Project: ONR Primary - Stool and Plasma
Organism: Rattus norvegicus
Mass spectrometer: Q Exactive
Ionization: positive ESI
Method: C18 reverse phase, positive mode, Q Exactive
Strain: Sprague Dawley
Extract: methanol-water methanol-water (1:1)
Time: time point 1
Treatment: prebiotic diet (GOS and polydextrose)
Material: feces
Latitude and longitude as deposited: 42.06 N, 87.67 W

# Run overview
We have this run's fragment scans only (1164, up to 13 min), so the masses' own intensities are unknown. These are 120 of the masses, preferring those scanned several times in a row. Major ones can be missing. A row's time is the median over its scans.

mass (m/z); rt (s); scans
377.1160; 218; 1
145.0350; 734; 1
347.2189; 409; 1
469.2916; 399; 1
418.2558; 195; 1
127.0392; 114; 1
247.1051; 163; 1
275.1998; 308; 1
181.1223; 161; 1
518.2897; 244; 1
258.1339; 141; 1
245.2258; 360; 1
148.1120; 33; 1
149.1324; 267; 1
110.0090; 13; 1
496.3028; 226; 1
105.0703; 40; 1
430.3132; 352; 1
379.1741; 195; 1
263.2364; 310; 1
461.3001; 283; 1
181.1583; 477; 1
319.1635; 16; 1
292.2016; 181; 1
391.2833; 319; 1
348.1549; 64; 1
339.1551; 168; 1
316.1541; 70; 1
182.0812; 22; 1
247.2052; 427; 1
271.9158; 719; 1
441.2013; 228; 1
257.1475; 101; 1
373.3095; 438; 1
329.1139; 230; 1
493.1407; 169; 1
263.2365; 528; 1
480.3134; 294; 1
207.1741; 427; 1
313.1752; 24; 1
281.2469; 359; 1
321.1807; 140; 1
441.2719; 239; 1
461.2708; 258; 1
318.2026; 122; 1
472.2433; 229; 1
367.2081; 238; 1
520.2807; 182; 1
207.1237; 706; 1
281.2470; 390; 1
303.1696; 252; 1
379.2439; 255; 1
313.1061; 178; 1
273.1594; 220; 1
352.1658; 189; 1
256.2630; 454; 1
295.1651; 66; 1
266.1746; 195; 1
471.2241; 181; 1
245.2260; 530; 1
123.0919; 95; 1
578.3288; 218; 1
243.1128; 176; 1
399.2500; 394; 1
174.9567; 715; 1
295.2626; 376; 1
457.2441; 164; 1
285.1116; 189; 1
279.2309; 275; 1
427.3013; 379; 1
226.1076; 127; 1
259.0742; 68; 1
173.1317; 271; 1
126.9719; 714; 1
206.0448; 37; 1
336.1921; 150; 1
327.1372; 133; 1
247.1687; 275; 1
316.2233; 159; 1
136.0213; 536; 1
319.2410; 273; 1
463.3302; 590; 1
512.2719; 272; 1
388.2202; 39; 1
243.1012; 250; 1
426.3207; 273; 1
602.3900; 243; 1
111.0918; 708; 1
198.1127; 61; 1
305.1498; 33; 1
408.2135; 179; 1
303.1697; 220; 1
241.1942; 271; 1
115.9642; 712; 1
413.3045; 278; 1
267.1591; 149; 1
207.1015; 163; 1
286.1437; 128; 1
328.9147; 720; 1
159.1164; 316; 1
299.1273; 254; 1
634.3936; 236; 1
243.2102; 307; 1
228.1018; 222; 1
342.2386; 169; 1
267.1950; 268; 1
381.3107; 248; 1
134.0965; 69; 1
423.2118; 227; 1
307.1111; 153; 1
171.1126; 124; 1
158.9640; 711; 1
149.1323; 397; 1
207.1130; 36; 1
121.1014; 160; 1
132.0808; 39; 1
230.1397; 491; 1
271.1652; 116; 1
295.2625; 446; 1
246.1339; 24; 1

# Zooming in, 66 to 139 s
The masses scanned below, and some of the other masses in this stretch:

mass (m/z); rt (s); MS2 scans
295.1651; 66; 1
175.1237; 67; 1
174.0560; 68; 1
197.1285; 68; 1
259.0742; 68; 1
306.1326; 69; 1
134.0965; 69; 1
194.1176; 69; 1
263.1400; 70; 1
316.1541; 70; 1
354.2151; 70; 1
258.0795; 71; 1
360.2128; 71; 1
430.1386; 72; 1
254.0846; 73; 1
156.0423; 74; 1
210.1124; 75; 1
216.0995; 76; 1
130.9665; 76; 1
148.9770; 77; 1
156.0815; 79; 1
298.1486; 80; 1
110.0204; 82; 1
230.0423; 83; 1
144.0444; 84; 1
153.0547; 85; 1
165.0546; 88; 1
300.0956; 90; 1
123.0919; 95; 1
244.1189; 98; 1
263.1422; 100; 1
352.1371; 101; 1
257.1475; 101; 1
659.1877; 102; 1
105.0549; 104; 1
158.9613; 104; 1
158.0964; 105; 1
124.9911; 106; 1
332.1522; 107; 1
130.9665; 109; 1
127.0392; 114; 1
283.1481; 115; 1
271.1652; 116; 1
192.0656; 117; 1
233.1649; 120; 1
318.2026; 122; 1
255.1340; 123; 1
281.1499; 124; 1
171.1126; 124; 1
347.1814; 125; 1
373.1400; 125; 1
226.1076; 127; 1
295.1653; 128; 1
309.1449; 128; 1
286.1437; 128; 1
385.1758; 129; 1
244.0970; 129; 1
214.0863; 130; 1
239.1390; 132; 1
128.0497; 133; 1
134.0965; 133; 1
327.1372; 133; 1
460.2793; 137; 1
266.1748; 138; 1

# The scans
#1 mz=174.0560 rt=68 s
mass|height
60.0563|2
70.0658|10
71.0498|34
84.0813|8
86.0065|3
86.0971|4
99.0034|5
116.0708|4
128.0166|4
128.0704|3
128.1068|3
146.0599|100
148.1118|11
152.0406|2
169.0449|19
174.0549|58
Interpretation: Unassigned.

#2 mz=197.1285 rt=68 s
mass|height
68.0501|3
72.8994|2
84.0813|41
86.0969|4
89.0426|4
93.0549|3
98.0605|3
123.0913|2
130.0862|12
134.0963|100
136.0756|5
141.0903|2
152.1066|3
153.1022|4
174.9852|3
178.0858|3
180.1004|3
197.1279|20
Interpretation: [M+H]+ of C10H16N2O2, probably alpha-Amino-1H-pyrrole-1-hexanoic acid, NC(CCCCn1cccc1)C(=O)O. Confidence 0.70. Likely class: Carboxylic acids and derivatives.
Fragment ions: 84.0813 C5H10N+; 86.0969 C5H12N+; 130.0862 C6H12NO2+ (C4H5N lost); 134.0963 C9H12N+ (CH5NO2 lost); 136.0756 C8H10NO+ (C2H7NO lost); 153.1022 C8H13N2O+ (C2H4O lost); 197.1279 precursor
Possible structures for C10H16N2O2 [M+H]+ (probability): alpha-Amino-1H-pyrrole-1-hexanoic acid, NC(CCCCn1cccc1)C(=O)O (0.70); something else (0.30)

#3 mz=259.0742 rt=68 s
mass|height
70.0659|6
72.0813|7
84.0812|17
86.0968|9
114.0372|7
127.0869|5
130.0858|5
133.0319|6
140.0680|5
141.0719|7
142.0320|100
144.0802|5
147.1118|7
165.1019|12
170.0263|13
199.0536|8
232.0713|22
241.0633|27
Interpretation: Likely formula C10H14N2O4S ([M+H]+, ion C10H15N2O4S+). Confidence 0.70.
Fragment ions: 70.0659 C4H8N+; 72.0813 C4H10N+; 84.0812 C5H10N+; 86.0968 C5H12N+; 114.0372 C5H8NS+; 127.0869 C6H11N2O+; 130.0858 C6H12NO2+; 133.0319 C5H9O2S+; 142.0320 C6H8NOS+; 165.1019 C9H13N2O+ (CH2O3S lost); 170.0263 C7H8NO2S+ (C3H7NO2 lost); 199.0536 C8H11N2O2S+ (C2H4O2 lost)

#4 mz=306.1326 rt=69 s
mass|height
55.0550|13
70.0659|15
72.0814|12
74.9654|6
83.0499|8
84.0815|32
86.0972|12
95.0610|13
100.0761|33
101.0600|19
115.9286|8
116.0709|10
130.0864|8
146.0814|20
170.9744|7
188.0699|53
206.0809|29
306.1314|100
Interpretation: By mass alone: 146.0814 C6H12NO3+, 130.0864 C6H12NO2+, 116.0709 C5H10NO2+, 101.0600 C5H9O2+, 100.0761 C5H10NO+, 95.0610 C5H7N2+, 86.0972 C5H12N+, 84.0815 C5H10N+, 72.0814 C4H10N+. Commonly read as 86.0972 (leucine or isoleucine immonium), 84.0815 (lysine or pipecolate immonium), though other structures fit.

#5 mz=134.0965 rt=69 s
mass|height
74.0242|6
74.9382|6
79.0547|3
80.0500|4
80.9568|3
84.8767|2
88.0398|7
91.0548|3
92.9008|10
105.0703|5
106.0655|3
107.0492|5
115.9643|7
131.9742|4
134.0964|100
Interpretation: Ion formula probably C9H12N+. This spectrum alone may not be enough to confirm it.

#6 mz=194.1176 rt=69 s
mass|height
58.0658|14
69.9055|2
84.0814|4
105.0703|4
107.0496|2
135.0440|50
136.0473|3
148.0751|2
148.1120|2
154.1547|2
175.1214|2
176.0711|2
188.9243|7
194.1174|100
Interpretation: [M]+ of C11H16NO2; best candidate, uncertain: (4-carboxyphenyl)methyl-trimethylazanium, C[N+](C)(C)Cc1ccc(C(=O)O)cc1. Confidence 0.55.
Fragment ions: 58.0658 C3H8N+; 84.0814 C5H10N+; 105.0703 C8H9+ (C3H7NO2 lost); 107.0496 C7H7O+ (C4H9NO lost); 135.0440 C8H7O2+ (C3H9N lost); 148.0751 C9H10NO+ (C2H6O lost); 148.1120 C10H14N+ (CH2O2 lost); 194.1174 precursor
Possible structures for C11H16NO2 [M]+ (probability): (4-carboxyphenyl)methyl-trimethylazanium, C[N+](C)(C)Cc1ccc(C(=O)O)cc1 (0.55); (3-carboxyphenyl)methyl-trimethylazanium, C[N+](C)(C)Cc1cccc(C(=O)O)c1 (0.06); something else (0.39)

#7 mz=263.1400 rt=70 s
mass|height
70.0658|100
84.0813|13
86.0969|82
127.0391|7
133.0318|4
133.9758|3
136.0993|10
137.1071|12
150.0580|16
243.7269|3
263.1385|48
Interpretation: By mass alone: 137.1071 C8H13N2+, 127.0391 C6H7O3+, 86.0969 C5H12N+, 84.0813 C5H10N+, 70.0658 C4H8N+. Commonly read as 86.0969 (leucine or isoleucine immonium), 70.0658 (proline immonium), though other structures fit.

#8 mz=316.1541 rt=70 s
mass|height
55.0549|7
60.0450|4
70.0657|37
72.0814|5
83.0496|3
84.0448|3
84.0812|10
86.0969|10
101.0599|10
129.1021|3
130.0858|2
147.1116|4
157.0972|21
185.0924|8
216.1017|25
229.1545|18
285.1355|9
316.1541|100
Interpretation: The ion is C18H22NO4+. This scan alone may not settle the call. Confidence 0.94.
Fragment ions: 55.0549 C4H7+; 60.0450 C2H6NO+; 70.0657 C4H8N+; 72.0814 C4H10N+; 83.0496 C5H7O+; 84.0448 C4H6NO+; 84.0812 C5H10N+; 86.0969 C5H12N+; 101.0599 C5H9O2+; 130.0858 C6H12NO2+; 216.1017 C13H14NO2+; 285.1355 C17H19NO3+•; 316.1541 precursor

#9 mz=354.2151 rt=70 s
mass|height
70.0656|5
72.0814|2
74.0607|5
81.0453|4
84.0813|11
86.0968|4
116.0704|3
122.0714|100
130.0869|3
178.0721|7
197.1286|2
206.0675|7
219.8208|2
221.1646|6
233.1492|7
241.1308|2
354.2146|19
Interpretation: By mass alone: 122.0714 C6H8N3+, 84.0813 C5H10N+, 74.0607 C3H8NO+.

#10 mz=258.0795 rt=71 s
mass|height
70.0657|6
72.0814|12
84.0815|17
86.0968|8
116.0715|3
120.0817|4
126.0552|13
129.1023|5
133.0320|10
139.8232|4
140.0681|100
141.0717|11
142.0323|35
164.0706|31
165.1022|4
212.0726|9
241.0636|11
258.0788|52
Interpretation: Ion formula probably C11H16NO4S+. This scan alone may not settle the call.

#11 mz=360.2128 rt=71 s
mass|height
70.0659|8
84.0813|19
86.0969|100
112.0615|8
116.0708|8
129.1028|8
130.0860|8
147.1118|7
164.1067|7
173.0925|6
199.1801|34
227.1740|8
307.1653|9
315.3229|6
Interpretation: Likely formula C16H29N3O6 ([M+H]+, ion C16H30N3O6+). Confidence 0.95.
Fragment ions: 70.0659 C4H8N+; 84.0813 C5H10N+; 86.0969 C5H12N+; 116.0708 C5H10NO2+; 129.1028 C6H13N2O+; 130.0860 C6H12NO2+; 164.1067 C10H14NO+; 173.0925 C7H13N2O3+; 199.1801 C11H23N2O+; 307.1653 C16H23N2O4+ (2 H2O + NH3 lost)
Possible structures for C16H29N3O6 [M+H]+ (probability): Ile-Ile-Asp, CCC(C)C(N)C(=O)NC(C(=O)NC(CC(=O)O)C(=O)O)C(C)CC (0.11); Ile-Leu-Asp, CCC(C)C(N)C(=O)NC(CC(C)C)C(=O)NC(CC(=O)O)C(=O)O (0.09); Leu-Ile-Asp, CCC(C)C(NC(=O)C(N)CC(C)C)C(=O)NC(CC(=O)O)C(=O)O (0.08); Leu-Leu-Asp, CC(C)CC(N)C(=O)NC(CC(C)C)C(=O)NC(CC(=O)O)C(=O)O (0.06); something else (0.66)

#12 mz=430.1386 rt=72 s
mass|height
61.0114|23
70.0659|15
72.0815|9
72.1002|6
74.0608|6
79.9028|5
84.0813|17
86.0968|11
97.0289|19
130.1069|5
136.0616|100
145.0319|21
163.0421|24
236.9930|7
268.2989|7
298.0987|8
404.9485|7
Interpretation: Likely formula C16H23N5O7S ([M+H]+, ion C16H24N5O7S+). Confidence 0.88.
Fragment ions: 61.0114 C2H5S+; 70.0659 C4H8N+; 72.0815 C4H10N+; 74.0608 C3H8NO+; 84.0813 C5H10N+; 86.0968 C5H12N+; 97.0289 C5H5O2+; 136.0616 C5H6N5+; 145.0319 C6H9O2S+; 163.0421 C6H11O3S+; 236.9930 C4H5N4O6S+
Possible structures for C16H23N5O7S [M+H]+ (probability): CSCC1OC(n2cnc3c(NC4OC(CO)C(O)C4O)ncnc32)C(O)C1O (in silico) (0.20); something else (0.80)

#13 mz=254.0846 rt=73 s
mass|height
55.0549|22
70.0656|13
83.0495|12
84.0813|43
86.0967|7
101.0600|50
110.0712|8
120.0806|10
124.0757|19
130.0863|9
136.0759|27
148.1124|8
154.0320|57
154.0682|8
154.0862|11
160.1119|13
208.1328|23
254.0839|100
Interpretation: Formula candidates: C12H16NO3S+, score 0.43. By mass alone: 160.1119 C11H14N+, 154.0862 C8H12NO2+, 148.1124 C10H14N+, 136.0759 C8H10NO+, 130.0863 C6H12NO2+, 124.0757 C7H10NO+, 120.0806 C8H10N+, 101.0600 C5H9O2+, 86.0967 C5H12N+, 84.0813 C5H10N+, 83.0495 C5H7O+, 70.0656 C4H8N+. Commonly read as 136.0759 (tyrosine immonium), 120.0806 (phenylalanine immonium), 84.0813 (lysine or pipecolate immonium), though other structures fit.

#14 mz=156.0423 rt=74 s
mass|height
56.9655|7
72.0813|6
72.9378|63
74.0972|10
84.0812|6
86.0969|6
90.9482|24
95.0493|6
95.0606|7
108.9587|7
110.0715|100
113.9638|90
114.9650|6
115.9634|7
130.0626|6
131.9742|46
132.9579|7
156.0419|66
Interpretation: By mass alone: 95.0493 C6H7O+, 72.0813 C4H10N+.

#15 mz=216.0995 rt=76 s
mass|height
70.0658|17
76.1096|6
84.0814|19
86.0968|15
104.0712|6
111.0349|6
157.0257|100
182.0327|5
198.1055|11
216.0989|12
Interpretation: Likely formula C11H15NO2 ([M+Na]+, ion C11H15NNaO2+). This scan alone may not settle the call. Confidence 0.71.
Fragment ions: 70.0658 C4H8N+; 84.0814 C5H10N+; 86.0968 C5H12N+; 104.0712 C4H10NO2+; 157.0257 C8H6NaO2+ (C3H9N lost); 216.0989 precursor

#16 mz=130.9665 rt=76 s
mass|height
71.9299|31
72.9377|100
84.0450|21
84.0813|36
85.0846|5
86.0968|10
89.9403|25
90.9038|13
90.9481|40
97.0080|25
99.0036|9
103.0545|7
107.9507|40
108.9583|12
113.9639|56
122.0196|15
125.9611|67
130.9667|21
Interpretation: Likely inorganic or metal-containing ion. Confidence 0.80.

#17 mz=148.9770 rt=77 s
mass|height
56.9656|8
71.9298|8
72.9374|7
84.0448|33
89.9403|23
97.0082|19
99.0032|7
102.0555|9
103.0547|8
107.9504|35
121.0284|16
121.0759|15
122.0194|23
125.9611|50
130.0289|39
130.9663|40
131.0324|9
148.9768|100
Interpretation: Probably not a sample metabolite as such: iron adduct ion, FeC2H7NO3+. Confidence 0.97.

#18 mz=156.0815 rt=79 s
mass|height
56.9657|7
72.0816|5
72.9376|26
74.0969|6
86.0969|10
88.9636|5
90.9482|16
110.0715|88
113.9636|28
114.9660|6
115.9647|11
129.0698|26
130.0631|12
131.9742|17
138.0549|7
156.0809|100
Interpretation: Ion formula probably C11H10N+.

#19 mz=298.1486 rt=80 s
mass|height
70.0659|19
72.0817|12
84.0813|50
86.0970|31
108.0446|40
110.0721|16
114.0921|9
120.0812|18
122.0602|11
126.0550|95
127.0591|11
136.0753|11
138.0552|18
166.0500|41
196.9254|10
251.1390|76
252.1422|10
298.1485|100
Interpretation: By mass alone: 138.0552 C7H8NO2+, 126.0550 C6H8NO2+, 122.0602 C7H8NO+, 120.0812 C8H10N+, 114.0921 C6H12NO+, 108.0446 C6H6NO+, 86.0970 C5H12N+, 84.0813 C5H10N+. Commonly read as 120.0812 (phenylalanine immonium), 86.0970 (leucine or isoleucine immonium), 84.0813 (lysine or pipecolate immonium), though other structures fit.

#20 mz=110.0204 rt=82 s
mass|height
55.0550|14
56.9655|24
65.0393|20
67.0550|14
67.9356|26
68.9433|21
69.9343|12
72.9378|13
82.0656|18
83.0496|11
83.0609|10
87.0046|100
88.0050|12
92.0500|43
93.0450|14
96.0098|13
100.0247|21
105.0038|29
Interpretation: Likely inorganic or metal-containing ion. This scan alone may not settle the call. Confidence 0.89.

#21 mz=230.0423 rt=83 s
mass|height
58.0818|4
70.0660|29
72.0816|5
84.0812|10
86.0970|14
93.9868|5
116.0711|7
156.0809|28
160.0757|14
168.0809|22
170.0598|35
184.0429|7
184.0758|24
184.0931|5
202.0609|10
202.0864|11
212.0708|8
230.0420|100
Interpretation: By mass alone: 116.0711 C5H10NO2+.

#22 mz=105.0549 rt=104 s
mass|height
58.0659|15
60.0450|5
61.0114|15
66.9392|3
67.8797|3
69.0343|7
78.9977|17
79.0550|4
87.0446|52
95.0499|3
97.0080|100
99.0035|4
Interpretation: Ion formula probably C4H9O3+. This spectrum alone may not be enough to confirm it. Much of the strong signal is not assigned to this ion.

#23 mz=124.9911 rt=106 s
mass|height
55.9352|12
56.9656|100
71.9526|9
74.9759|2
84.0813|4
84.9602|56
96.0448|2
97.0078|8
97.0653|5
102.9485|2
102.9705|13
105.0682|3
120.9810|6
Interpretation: Likely inorganic or metal-containing ion. Confidence 0.80.

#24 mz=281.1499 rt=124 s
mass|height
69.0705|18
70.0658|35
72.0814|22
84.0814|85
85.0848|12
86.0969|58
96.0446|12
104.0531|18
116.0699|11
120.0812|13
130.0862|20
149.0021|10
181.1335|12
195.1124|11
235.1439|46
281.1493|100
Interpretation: Formula candidates: C14H21N2O4+, score 0.59. The first would be C14H20N2O4 as [M+H]+. Assuming C14H21N2O4+: assigned ions: 235.1439 C13H19N2O2+, 195.1124 C10H15N2O2+, 181.1335 C10H17N2O+, 130.0862 C6H12NO2+, 120.0812 C8H10N+, 116.0699 C5H10NO2+, 96.0446 C5H6NO+, 86.0969 C5H12N+, 84.0814 C5H10N+, 72.0814 C4H10N+, 70.0658 C4H8N+, 69.0705 C5H9+.

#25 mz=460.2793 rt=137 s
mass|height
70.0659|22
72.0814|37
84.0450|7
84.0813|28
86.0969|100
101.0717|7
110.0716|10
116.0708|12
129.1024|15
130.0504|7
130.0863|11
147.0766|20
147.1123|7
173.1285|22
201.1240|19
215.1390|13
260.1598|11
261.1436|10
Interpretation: Formula candidates: C25H38N3O5+, score 0.27. By mass alone: 173.1285 C8H17N2O2+, 147.0766 C5H11N2O3+, 130.0863 C6H12NO2+, 130.0504 C5H8NO3+, 129.1024 C6H13N2O+, 116.0708 C5H10NO2+, 110.0716 C5H8N3+, 101.0717 C4H9N2O+, 86.0969 C5H12N+, 84.0813 C5H10N+, 84.0450 C4H6NO+, 72.0814 C4H10N+. Commonly read as 86.0969 (leucine or isoleucine immonium), 84.0813 (lysine or pipecolate immonium), though other structures fit.

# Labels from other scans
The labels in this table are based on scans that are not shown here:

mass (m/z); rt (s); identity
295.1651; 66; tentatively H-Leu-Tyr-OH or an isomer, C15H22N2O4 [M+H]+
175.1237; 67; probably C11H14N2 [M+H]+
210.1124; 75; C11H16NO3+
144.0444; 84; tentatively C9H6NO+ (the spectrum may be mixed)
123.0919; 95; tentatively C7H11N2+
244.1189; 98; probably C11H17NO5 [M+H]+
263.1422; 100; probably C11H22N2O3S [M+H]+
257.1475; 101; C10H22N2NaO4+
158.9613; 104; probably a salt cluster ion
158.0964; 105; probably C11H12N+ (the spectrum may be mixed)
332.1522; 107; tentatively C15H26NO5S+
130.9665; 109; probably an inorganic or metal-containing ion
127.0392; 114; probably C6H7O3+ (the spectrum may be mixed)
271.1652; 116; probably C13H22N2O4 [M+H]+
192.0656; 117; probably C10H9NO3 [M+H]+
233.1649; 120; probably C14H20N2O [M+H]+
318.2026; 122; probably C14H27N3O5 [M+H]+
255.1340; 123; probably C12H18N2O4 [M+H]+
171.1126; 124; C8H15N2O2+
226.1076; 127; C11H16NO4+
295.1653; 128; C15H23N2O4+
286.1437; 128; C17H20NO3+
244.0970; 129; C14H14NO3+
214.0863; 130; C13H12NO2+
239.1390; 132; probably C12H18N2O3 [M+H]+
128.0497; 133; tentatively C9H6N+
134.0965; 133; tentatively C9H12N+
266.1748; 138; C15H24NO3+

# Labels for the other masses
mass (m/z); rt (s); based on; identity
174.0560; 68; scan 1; unlabelled
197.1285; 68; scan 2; likely alpha-Amino-1H-pyrrole-1-hexanoic acid, C10H16N2O2 [M+H]+
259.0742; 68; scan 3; probably C10H14N2O4S [M+H]+
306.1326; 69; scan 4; unlabelled
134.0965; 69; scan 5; tentatively C9H12N+
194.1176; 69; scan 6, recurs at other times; tentatively (4-carboxyphenyl)methyl-trimethylazanium, C11H16NO2 [M]+, usually a lab contaminant (perhaps background, or a peak's tail)
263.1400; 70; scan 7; unlabelled
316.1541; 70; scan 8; probably C18H22NO4+
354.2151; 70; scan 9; unlabelled
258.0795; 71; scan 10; tentatively C11H16NO4S+
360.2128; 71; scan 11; probably C16H29N3O6 [M+H]+
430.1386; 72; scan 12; probably C16H23N5O7S [M+H]+
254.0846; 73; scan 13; unlabelled
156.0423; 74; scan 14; unlabelled
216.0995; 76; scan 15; probably C11H15NO2 [M+Na]+
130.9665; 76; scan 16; probably an inorganic or metal-containing ion
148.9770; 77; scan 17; probably an iron adduct ion
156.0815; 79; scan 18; tentatively C11H10N+
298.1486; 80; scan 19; unlabelled
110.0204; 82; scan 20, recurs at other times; probably an inorganic or metal-containing ion (perhaps background, or a peak's tail)
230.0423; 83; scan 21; unlabelled
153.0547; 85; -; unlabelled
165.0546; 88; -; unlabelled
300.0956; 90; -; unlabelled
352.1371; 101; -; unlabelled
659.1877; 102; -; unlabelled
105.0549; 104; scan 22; tentatively C4H9O3+ (the spectrum may be mixed)
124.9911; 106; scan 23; probably an inorganic or metal-containing ion
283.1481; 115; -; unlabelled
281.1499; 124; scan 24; unlabelled
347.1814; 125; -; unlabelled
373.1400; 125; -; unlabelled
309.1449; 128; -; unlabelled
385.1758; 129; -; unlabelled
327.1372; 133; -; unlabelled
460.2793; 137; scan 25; unlabelled